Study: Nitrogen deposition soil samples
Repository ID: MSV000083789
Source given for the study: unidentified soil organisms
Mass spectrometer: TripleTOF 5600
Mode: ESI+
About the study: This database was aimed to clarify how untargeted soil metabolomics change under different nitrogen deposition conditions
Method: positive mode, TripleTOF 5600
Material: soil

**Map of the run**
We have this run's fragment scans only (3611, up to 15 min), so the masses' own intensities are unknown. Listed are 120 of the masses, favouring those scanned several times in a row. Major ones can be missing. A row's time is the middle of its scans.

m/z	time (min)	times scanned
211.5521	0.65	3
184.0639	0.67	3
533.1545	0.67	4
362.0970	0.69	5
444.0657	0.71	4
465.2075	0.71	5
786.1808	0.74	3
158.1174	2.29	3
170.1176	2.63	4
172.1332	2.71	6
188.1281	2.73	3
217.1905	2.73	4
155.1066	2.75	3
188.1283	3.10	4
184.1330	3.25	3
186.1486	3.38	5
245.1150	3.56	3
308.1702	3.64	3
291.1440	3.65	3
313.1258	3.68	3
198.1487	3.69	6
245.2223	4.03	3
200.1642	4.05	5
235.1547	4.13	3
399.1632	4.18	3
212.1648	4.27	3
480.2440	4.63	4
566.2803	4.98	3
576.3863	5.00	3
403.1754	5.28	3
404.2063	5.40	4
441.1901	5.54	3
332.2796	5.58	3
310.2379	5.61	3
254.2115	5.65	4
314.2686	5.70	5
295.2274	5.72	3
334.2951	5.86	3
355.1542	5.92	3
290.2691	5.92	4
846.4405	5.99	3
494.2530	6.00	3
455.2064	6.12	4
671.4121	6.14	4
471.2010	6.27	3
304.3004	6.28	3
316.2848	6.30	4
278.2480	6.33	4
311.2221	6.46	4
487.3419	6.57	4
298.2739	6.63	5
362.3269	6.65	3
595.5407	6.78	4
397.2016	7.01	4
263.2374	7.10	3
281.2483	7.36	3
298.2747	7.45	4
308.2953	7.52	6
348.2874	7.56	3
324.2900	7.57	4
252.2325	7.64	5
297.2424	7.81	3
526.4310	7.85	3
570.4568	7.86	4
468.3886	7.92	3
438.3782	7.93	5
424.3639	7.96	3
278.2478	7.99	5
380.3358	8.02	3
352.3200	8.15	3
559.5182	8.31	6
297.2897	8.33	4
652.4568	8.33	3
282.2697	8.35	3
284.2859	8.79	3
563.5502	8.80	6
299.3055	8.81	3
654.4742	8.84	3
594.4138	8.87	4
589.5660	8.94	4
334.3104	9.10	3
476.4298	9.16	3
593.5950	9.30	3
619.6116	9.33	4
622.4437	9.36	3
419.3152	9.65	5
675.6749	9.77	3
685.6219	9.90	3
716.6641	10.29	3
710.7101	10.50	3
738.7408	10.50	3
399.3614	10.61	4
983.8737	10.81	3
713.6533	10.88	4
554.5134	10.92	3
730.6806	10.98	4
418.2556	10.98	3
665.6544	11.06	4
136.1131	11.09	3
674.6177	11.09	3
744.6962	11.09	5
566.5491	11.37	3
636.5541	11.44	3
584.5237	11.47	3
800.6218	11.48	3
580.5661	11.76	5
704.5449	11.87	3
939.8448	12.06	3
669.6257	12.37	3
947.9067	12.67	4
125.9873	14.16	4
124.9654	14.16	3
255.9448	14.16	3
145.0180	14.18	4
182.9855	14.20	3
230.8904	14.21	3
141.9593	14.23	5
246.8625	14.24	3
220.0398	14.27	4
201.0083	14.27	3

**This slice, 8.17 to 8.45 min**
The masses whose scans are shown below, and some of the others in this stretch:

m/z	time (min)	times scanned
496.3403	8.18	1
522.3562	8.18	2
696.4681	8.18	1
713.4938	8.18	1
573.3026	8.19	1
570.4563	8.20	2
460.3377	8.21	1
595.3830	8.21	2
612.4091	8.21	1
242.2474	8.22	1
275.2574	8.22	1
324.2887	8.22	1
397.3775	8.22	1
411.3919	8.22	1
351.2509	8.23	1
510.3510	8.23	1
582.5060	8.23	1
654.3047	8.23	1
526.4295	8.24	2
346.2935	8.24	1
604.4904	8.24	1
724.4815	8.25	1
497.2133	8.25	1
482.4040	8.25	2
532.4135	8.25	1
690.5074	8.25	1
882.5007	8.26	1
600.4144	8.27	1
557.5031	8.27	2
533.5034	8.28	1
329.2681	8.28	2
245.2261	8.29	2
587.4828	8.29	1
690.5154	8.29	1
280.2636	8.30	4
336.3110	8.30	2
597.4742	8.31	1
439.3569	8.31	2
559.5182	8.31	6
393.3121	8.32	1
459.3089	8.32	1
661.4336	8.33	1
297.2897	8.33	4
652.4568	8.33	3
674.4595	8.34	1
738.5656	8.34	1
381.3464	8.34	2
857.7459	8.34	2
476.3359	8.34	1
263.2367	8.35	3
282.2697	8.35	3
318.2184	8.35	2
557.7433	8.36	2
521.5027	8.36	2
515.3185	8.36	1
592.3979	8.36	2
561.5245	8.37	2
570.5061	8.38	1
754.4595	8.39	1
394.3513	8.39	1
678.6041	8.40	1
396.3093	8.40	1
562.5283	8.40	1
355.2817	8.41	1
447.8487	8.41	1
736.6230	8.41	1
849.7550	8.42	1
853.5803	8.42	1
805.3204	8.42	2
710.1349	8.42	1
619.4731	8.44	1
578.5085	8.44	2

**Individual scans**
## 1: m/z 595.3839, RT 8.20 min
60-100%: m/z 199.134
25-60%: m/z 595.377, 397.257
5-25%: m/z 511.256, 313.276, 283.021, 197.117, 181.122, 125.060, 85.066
C33H55O9+; most likely C33H54O9 as [M+H]+. No structure assigned.
Annotated peaks:
- 397.257 C22H37O6+
- 313.276 C19H37O3+
- 199.134 C11H19O3+
- 197.117 C11H17O3+
- 181.122 C11H17O2+
- 125.060 C7H9O2+
- 85.066 C5H9O+
Ranked candidates for C33H54O9 [M+H]+:
- CCC1CC2CCC(O2)C(C)C(=O)OC(CC)CC2CCC(O2)C(C)C(=O)OC(CC)CC2CCC(O2)C(C)C(=O)O1 (in silico) 0.16
- something else 0.84

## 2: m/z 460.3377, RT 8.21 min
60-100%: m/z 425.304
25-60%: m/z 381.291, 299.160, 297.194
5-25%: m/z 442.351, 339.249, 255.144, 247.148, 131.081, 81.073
Ion formula probably C28H46NO4+. A better scan would help confirm this.
Annotated peaks:
- 425.304 C28H41O3+ (H2O + NH3 lost)
- 247.148 C19H19+

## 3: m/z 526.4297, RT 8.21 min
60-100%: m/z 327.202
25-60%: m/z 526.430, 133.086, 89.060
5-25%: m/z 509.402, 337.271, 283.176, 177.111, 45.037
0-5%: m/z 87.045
Ion formula C27H60NO8+; adduct and structure open. Likely class: Organooxygen compounds.
Annotated peaks:
- 526.430 precursor
- 509.402 C27H57O8+ (NH3 lost)
- 327.202 C14H31O8+
- 283.176 C12H27O7+
- 87.045 C4H7O2+

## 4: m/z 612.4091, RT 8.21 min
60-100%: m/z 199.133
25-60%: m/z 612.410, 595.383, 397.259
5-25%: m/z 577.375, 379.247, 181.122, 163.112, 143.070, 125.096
Comes out with scan 1, and together they fit one molecule, C33H54O9, as [M+H]+ there and [M+NH4]+ here. That would make the ion C33H58NO9+.
Annotated peaks:
- 612.410 precursor
- 595.383 C33H55O9+ (NH3 lost)
- 577.375 C33H53O8+ (H2O + NH3 lost)
- 397.259 C22H37O6+
- 379.247 C22H35O5+
- 199.133 C11H19O3+
- 181.122 C11H17O2+
- 163.112 C11H15O+
- 143.070 C7H11O3+
- 125.096 C8H13O+
Ranked candidates for C33H54O9 [M+NH4]+:
- CCC1CC2CCC(O2)C(C)C(=O)OC(CC)CC2CCC(O2)C(C)C(=O)OC(CC)CC2CCC(O2)C(C)C(=O)O1 (in silico) 0.15
- something else 0.85

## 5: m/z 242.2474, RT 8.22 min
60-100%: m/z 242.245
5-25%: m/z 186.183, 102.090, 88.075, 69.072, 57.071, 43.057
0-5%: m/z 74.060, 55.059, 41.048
By mass alone: 88.075 C4H10NO+, 74.060 C3H8NO+, 57.071 C4H9+. Formula candidates: C15H32NO+ 0.49. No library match.

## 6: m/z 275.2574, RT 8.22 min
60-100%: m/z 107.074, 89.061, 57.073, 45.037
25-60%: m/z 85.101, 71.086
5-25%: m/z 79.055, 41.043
Ion formula probably C16H35O3+. Another ion of the same compound would help confirm this.

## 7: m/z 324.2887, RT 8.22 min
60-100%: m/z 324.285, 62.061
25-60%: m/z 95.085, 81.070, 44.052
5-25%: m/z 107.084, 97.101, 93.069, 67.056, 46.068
NAE 18:2, C20H37NO2, [M+H]+; N-acylethanolamine by its class-specific fragments.
Annotated peaks:
- 107.084 C8H11+
- 97.101 C7H13+
- 95.085 C7H11+
- 93.069 C7H9+
- 81.070 C6H9+
- 67.056 C5H7+
- 62.061 C2H8NO+

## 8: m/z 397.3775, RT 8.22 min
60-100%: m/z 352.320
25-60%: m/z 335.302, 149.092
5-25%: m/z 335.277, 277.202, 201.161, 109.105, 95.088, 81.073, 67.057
Precursor loses C2H7N to 352.320. No formula scored well. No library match.

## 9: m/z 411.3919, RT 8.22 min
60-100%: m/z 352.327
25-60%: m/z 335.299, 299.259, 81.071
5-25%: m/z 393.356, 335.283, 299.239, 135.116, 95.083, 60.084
By mass alone: 81.071 C6H9+. No formula scored well. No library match.

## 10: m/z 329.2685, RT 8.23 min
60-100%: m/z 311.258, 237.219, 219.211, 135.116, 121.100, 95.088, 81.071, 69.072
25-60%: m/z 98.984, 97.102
Ion formula C19H37O4+; adduct and structure open. Likely class: Glycerolipids.
Annotated peaks:
- 311.258 C19H35O3+ (H2O lost)
- 219.211 C16H27+
- 135.116 C10H15+
- 121.100 C9H13+
- 97.102 C7H13+
- 81.071 C6H9+

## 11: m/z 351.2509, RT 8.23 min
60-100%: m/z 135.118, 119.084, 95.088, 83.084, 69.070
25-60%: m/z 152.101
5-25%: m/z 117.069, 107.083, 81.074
By mass alone: 135.118 C10H15+, 69.070 C5H9+. No formula scored well. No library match.

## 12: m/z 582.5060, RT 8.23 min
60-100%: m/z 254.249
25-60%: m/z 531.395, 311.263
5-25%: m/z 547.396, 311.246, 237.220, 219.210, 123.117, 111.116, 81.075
Ion formula probably C35H68NO5+. A better scan would help confirm this.
Annotated peaks:
- 254.249 C16H32NO+
- 237.220 C16H29O+
- 219.210 C16H27+
- 123.117 C9H15+
- 111.116 C8H15+

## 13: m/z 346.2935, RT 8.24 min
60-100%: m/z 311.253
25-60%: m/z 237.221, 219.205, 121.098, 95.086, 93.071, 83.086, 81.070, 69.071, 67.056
Ion formula probably C19H40NO4+. Another ion of the same compound would help confirm this.

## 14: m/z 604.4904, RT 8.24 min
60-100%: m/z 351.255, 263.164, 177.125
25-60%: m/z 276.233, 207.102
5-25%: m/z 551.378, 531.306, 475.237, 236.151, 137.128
Ion formula probably C35H67NNaO5+. Another ion of the same compound would help confirm this.
Annotated peaks:
- 236.151 C10H22NO5+
- 207.102 C12H15O3+
- 177.125 C10H18NaO+

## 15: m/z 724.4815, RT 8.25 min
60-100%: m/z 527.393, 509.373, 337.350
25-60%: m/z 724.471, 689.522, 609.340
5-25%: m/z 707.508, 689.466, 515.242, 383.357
Formula candidates: C43H66NO8+ 0.12. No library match.

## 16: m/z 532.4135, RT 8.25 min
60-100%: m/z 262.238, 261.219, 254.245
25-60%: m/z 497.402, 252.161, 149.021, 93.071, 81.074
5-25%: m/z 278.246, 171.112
By mass alone: 93.071 C7H9+. No formula scored well. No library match.

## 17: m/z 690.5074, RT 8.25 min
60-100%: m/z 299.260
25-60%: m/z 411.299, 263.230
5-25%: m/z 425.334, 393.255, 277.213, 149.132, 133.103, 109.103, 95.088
Ion formula probably C37H73NO8P+. Likely class: Glycerophospholipids.
Annotated peaks:
- 299.260 C18H35O3+
- 149.132 C11H17+
- 109.103 C8H13+

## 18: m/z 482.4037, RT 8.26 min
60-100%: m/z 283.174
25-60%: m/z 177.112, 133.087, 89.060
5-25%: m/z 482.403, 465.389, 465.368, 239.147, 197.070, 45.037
C25H56NO7+; most likely C25H52O7 as [M+NH4]+. No structure assigned.
Annotated peaks:
- 482.403 precursor
- 283.174 C12H27O7+
- 239.147 C10H23O6+
Ranked candidates for C25H52O7 [M+NH4]+:
- CCCCCCCCCCCCCOCCOCCOCCOCCOCCOCCO 0.13
- CCCCCCCCCCCC(C)OCCOCCOCCOCCOCCOCCO (in silico) 0.07
- something else 0.80

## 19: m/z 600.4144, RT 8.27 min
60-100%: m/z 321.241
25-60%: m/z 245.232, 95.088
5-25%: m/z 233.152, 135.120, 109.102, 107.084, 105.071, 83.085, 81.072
By mass alone: 109.102 C8H13+, 83.085 C6H11+. No formula scored well. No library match.

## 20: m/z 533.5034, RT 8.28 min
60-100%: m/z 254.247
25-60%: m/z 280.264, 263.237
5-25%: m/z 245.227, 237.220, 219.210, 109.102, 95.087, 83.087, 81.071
Formula candidates: C34H65N2O2+ 0.53. If C34H65N2O2+: peaks explained: 280.264 C18H34NO+, 263.237 C18H31O+, 254.247 C16H32NO+, 245.227 C18H29+, 237.220 C16H29O+, 219.210 C16H27+, 109.102 C8H13+, 95.087 C7H11+, 83.087 C6H11+, 81.071 C6H9+. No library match.

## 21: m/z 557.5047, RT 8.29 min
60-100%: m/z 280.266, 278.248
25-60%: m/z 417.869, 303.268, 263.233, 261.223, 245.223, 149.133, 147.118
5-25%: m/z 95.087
Formula candidates: C36H65N2O2+ 0.67. Top candidate: [M+H]+ of C36H64N2O2. If C36H65N2O2+: peaks explained: 303.268 C21H35O+, 280.266 C18H34NO+, 278.248 C18H32NO+, 261.223 C18H29O+, 245.223 C13H29N2O2+, 149.133 C11H17+, 147.118 C11H15+, 95.087 C7H11+. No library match.

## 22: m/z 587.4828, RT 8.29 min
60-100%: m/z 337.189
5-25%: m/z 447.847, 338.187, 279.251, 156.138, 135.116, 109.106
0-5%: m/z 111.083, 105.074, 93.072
Ion formula probably C29H67N2O9+. Another ion of the same compound would help confirm this. Much of the strong signal is not assigned to this ion.

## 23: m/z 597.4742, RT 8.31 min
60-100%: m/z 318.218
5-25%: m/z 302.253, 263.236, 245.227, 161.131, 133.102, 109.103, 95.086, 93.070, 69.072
Ion formula C36H66KN2O2+; adduct and structure open. Another ion of the same compound would help confirm this.
Annotated peaks:
- 318.218 C18H33KNO+
- 263.236 C18H31O+
- 245.227 C18H29+
- 161.131 C12H17+
- 133.102 C10H13+
- 109.103 C8H13+
- 95.086 C7H11+
- 93.070 C7H9+

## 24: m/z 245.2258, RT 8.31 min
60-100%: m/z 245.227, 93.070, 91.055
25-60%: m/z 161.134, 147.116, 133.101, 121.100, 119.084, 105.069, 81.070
Ion formula C18H29+; adduct and structure open.
Annotated peaks:
- 245.227 precursor
- 161.134 C12H17+ (C6H12 lost)
- 147.116 C11H15+ (C7H14 lost)
- 133.101 C10H13+
- 121.100 C9H13+
- 105.069 C8H9+
- 93.070 C7H9+
- 91.055 C7H7+
- 81.070 C6H9+

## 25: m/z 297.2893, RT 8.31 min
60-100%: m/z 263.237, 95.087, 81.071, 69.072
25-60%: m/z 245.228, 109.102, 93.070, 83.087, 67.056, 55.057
Ion formula C18H37N2O+; adduct and structure open. Another ion of the same compound would help confirm this.
Annotated peaks:
- 109.102 C8H13+
- 95.087 C7H11+
- 93.070 C7H9+
- 83.087 C6H11+
- 81.071 C6H9+

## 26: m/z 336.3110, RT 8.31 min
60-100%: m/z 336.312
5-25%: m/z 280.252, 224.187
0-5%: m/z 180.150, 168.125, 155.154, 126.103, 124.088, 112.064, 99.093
[M+H]+ of C19H37N5; best candidate, uncertain: 2-N,2-N,4-N,4-N-tetrabutyl-1,3,5-triazine-2,4-diamine, CCCCN(CCCC)c1ncnc(N(CCCC)CCCC)n1.
Annotated peaks:
- 336.312 precursor
- 280.252 C15H30N5+ (C4H8 lost)
- 224.187 C11H22N5+
- 180.150 C10H18N3+
- 168.125 C7H14N5+
- 155.154 C9H19N2+
- 126.103 C6H12N3+
- 124.088 C6H10N3+
- 99.093 C5H11N2+
Ranked candidates for C19H37N5 [M+H]+:
- 2-N,2-N,4-N,4-N-tetrabutyl-1,3,5-triazine-2,4-diamine, CCCCN(CCCC)c1ncnc(N(CCCC)CCCC)n1 0.59
- CC(C)CN(CC(C)C)c1ncnc(N(CC(C)C)CC(C)C)n1 (in silico) 0.03
- something else 0.38

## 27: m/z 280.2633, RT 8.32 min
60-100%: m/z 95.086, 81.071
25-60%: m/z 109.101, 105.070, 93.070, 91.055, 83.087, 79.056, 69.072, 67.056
Ion formula probably C18H34NO+.
Annotated peaks:
- 109.101 C8H13+
- 105.070 C8H9+
- 95.086 C7H11+
- 93.070 C7H9+
- 91.055 C7H7+
- 83.087 C6H11+
- 81.071 C6H9+
- 79.056 C6H7+
- 69.072 C5H9+

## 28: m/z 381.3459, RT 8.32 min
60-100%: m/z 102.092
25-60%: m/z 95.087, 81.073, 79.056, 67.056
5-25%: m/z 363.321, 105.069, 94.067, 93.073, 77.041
By mass alone: 95.087 C7H11+, 94.067 C6H8N+, 79.056 C6H7+. No formula scored well. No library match.

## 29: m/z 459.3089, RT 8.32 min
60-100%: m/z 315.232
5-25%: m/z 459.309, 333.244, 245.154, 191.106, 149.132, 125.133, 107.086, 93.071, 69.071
C28H43O5+; most likely C28H42O5 as [M+H]+. No structure assigned. Likely class: Prenol lipids.
Annotated peaks:
- 459.309 precursor
- 333.244 C21H33O3+
- 315.232 C21H31O2+
- 245.154 C16H21O2+
- 191.106 C12H15O2+
- 149.132 C11H17+
- 125.133 C9H17+
- 107.086 C8H11+
- 93.071 C7H9+
- 69.071 C5H9+
Ranked candidates for C28H42O5 [M+H]+:
- Chaxine B, CC(C)C(C)C=CC(C)C1CCC2C(=CC(=O)OC3(C)CCC(O)CC3=O)C(=O)CCC21C 0.41
- CC(C)C(C)C=CC(C)C1CCC2C(=CC(=O)OC3CCC(C)(O)C(=O)C3)C(=O)CCC21C 0.16
- something else 0.43

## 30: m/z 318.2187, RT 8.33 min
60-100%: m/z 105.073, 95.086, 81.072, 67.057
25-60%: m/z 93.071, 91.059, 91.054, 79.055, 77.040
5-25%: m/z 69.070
Ion formula C18H33KNO+; adduct and structure open. Another ion of the same compound would help confirm this.
Annotated peaks:
- 95.086 C7H11+
- 93.071 C7H9+
- 91.054 C7H7+
- 79.055 C6H7+
- 77.040 C6H5+
- 69.070 C5H9+

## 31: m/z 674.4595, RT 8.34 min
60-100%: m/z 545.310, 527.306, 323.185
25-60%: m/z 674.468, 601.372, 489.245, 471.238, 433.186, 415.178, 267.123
[M+NH4]+ of C39H60O8, probably CC(C)(C)c1cc(CCC(=O)OCC(CO)(CO)COC(=O)CCc2cc(C(C)(C)C)c(O)c(C(C)(C)C)c2)cc(C(C)(C)C)c1O.
Annotated peaks:
- 674.468 precursor
- 601.372 C35H53O8+ (C4H11N lost)
- 545.310 C31H45O8+
- 489.245 C27H37O8+
- 433.186 C23H29O8+
- 323.185 C18H27O5+
- 267.123 C14H19O5+
Ranked candidates for C39H60O8 [M+NH4]+:
- CC(C)(C)c1cc(CCC(=O)OCC(CO)(CO)COC(=O)CCc2cc(C(C)(C)C)c(O)c(C(C)(C)C)c2)cc(C(C)(C)C)c1O 0.70
- something else 0.30

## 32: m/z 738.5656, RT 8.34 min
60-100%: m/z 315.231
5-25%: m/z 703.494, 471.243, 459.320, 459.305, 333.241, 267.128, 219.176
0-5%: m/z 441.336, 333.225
Formula candidates: C41H76N3O8+ 0.09. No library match.

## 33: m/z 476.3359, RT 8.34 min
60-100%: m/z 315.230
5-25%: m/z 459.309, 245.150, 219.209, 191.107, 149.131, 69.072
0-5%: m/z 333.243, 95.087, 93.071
Elutes with scan 29, and the two masses fit one molecule, C28H42O5, as [M+H]+ there and [M+NH4]+ here. [M+NH4]+ of C28H42O5; a weak lead is Chaxine B, CC(C)C(C)C=CC(C)C1CCC2C(=CC(=O)OC3(C)CCC(O)CC3=O)C(=O)CCC21C or something close to it.
Annotated peaks:
- 459.309 C28H43O5+ (NH3 lost)
- 333.243 C21H33O3+
- 315.230 C21H31O2+
- 219.209 C16H27+
- 191.107 C12H15O2+
- 149.131 C11H17+
- 95.087 C7H11+
- 93.071 C7H9+
- 69.072 C5H9+
Ranked candidates for C28H42O5 [M+NH4]+:
- Chaxine B, CC(C)C(C)C=CC(C)C1CCC2C(=CC(=O)OC3(C)CCC(O)CC3=O)C(=O)CCC21C 0.41
- CC(C)C(C)C=CC(C)C1CCC2C(=CC(=O)OC3CCC(C)(O)C(=O)C3)C(=O)CCC21C 0.06
- something else 0.53

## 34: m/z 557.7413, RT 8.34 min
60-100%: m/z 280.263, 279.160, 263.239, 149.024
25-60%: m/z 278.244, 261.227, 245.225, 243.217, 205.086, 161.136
No formula scored well. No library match.

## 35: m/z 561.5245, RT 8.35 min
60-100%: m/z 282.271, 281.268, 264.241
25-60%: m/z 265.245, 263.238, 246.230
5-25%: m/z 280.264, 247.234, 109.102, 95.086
Ion formula probably C36H67N2O2+. The selected precursor is its M+2 isotope peak.

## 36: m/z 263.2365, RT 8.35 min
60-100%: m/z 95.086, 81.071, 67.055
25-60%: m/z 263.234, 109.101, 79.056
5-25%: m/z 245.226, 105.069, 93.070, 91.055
Ion formula C18H31O+; adduct and structure open. Likely class: Fatty Acyls.
Annotated peaks:
- 245.226 C18H29+ (H2O lost)
- 109.101 C8H13+
- 105.069 C8H9+
- 95.086 C7H11+
- 93.070 C7H9+
- 91.055 C7H7+
- 81.071 C6H9+
- 79.056 C6H7+
- 67.055 C5H7+

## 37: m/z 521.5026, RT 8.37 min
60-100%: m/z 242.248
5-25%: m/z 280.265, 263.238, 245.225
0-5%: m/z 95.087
Formula candidates: C33H65N2O2+ 0.34. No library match.

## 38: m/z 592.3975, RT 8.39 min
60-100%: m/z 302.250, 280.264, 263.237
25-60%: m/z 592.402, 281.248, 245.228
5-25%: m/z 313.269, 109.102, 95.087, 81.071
By mass alone: 109.102 C8H13+, 95.087 C7H11+, 81.071 C6H9+. No formula scored well. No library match.

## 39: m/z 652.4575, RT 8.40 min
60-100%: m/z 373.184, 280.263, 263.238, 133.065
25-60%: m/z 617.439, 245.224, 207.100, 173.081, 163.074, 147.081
No formula scored well. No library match.

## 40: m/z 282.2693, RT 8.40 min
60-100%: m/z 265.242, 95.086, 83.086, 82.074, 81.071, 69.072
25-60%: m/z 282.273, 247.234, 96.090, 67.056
Precursor loses NH3 to 265.242, H2O + NH3 to 247.234. By mass alone: 81.071 C6H9+. No formula scored well. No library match.

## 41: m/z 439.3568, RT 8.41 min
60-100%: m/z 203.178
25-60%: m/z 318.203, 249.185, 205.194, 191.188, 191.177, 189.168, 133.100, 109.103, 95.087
Ion formula C30H47O2+; adduct and structure open.

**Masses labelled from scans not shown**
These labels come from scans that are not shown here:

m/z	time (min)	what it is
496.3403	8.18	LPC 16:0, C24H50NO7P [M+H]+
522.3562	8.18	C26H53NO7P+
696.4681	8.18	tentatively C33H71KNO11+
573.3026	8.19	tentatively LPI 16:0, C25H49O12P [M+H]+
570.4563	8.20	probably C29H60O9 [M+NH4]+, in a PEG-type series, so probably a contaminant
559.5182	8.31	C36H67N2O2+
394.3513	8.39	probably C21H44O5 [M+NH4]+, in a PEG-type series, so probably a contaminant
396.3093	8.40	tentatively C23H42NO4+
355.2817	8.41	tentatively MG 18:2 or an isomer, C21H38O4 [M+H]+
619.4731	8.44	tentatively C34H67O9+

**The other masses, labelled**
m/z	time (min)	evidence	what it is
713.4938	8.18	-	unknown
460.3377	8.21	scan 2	tentatively C28H46NO4+
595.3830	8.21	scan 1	probably C33H54O9 [M+H]+
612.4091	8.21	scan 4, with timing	probably [M+NH4]+ of the molecule that gives 595.3830 (C33H54O9)
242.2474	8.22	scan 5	unknown
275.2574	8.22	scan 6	tentatively C16H35O3+
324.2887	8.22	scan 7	NAE 18:2, C20H37NO2 [M+H]+
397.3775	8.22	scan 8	unknown
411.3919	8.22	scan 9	unknown
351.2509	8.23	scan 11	unknown
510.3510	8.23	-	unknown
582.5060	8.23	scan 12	tentatively C35H68NO5+
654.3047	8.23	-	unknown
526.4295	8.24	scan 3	C27H60NO8+, in a PEG-type series, so probably a contaminant
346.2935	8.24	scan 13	tentatively C19H40NO4+
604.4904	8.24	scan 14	tentatively C35H67NNaO5+
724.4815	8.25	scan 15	unknown
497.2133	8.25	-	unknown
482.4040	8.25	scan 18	probably C25H52O7 [M+NH4]+, in a PEG-type series, so probably a contaminant
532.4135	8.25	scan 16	unknown
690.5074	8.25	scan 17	tentatively C37H73NO8P+
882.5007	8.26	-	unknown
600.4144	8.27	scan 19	unknown
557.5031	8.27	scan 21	unknown
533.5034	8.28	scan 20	unknown
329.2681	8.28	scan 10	C19H37O4+
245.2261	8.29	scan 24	C18H29+
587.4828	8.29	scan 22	tentatively C29H67N2O9+ (the spectrum may be mixed)
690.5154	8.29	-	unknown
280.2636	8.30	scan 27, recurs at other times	tentatively C18H34NO+ (perhaps background, or a peak's tail)
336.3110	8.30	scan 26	tentatively 2-N,2-N,4-N,4-N-tetrabutyl-1,3,5-triazine-2,4-diamine, C19H37N5 [M+H]+, usually a lab contaminant
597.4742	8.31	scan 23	probably C36H66KN2O2+
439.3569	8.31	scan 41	probably C30H47O2+
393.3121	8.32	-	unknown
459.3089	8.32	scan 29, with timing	probably [M+H]+ of the molecule that gives 476.3359 (tentatively Chaxine B or an isomer)
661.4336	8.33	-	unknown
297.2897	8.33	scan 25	probably C18H37N2O+
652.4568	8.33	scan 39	unknown
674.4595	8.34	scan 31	likely CC(C)(C)c1cc(CCC(=O)OCC(CO)(CO)COC(=O)CCc2cc(C(C)(C)C)c(O)c(C(C)(C)C)c2)cc(C(C)(C)C)c1O, C39H60O8 [M+NH4]+, usually a lab contaminant
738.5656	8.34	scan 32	unknown
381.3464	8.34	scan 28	unknown
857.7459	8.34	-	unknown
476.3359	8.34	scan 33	tentatively Chaxine B or an isomer, C28H42O5 [M+NH4]+
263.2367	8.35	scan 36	C18H31O+
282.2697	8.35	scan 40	unknown
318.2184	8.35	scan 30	probably C18H33KNO+
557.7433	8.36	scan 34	unknown
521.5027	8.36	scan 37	unknown
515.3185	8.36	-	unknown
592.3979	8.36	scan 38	unknown
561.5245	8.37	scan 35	perhaps an isotope peak of C36H67N2O2+
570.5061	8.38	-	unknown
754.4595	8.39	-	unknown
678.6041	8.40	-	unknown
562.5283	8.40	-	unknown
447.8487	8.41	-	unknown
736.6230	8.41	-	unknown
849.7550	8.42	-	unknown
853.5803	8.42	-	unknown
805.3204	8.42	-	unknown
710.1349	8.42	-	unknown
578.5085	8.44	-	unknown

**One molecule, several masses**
- At 8.21 min, 2 masses probably come from one molecule, C33H54O9: 595.3830 [M+H]+ and 612.4091 [M+NH4]+.
- At 8.34 min, 2 masses probably come from one molecule, tentatively Chaxine B or an isomer (C28H42O5): 476.3359 [M+NH4]+ and 459.3089 [M+H]+.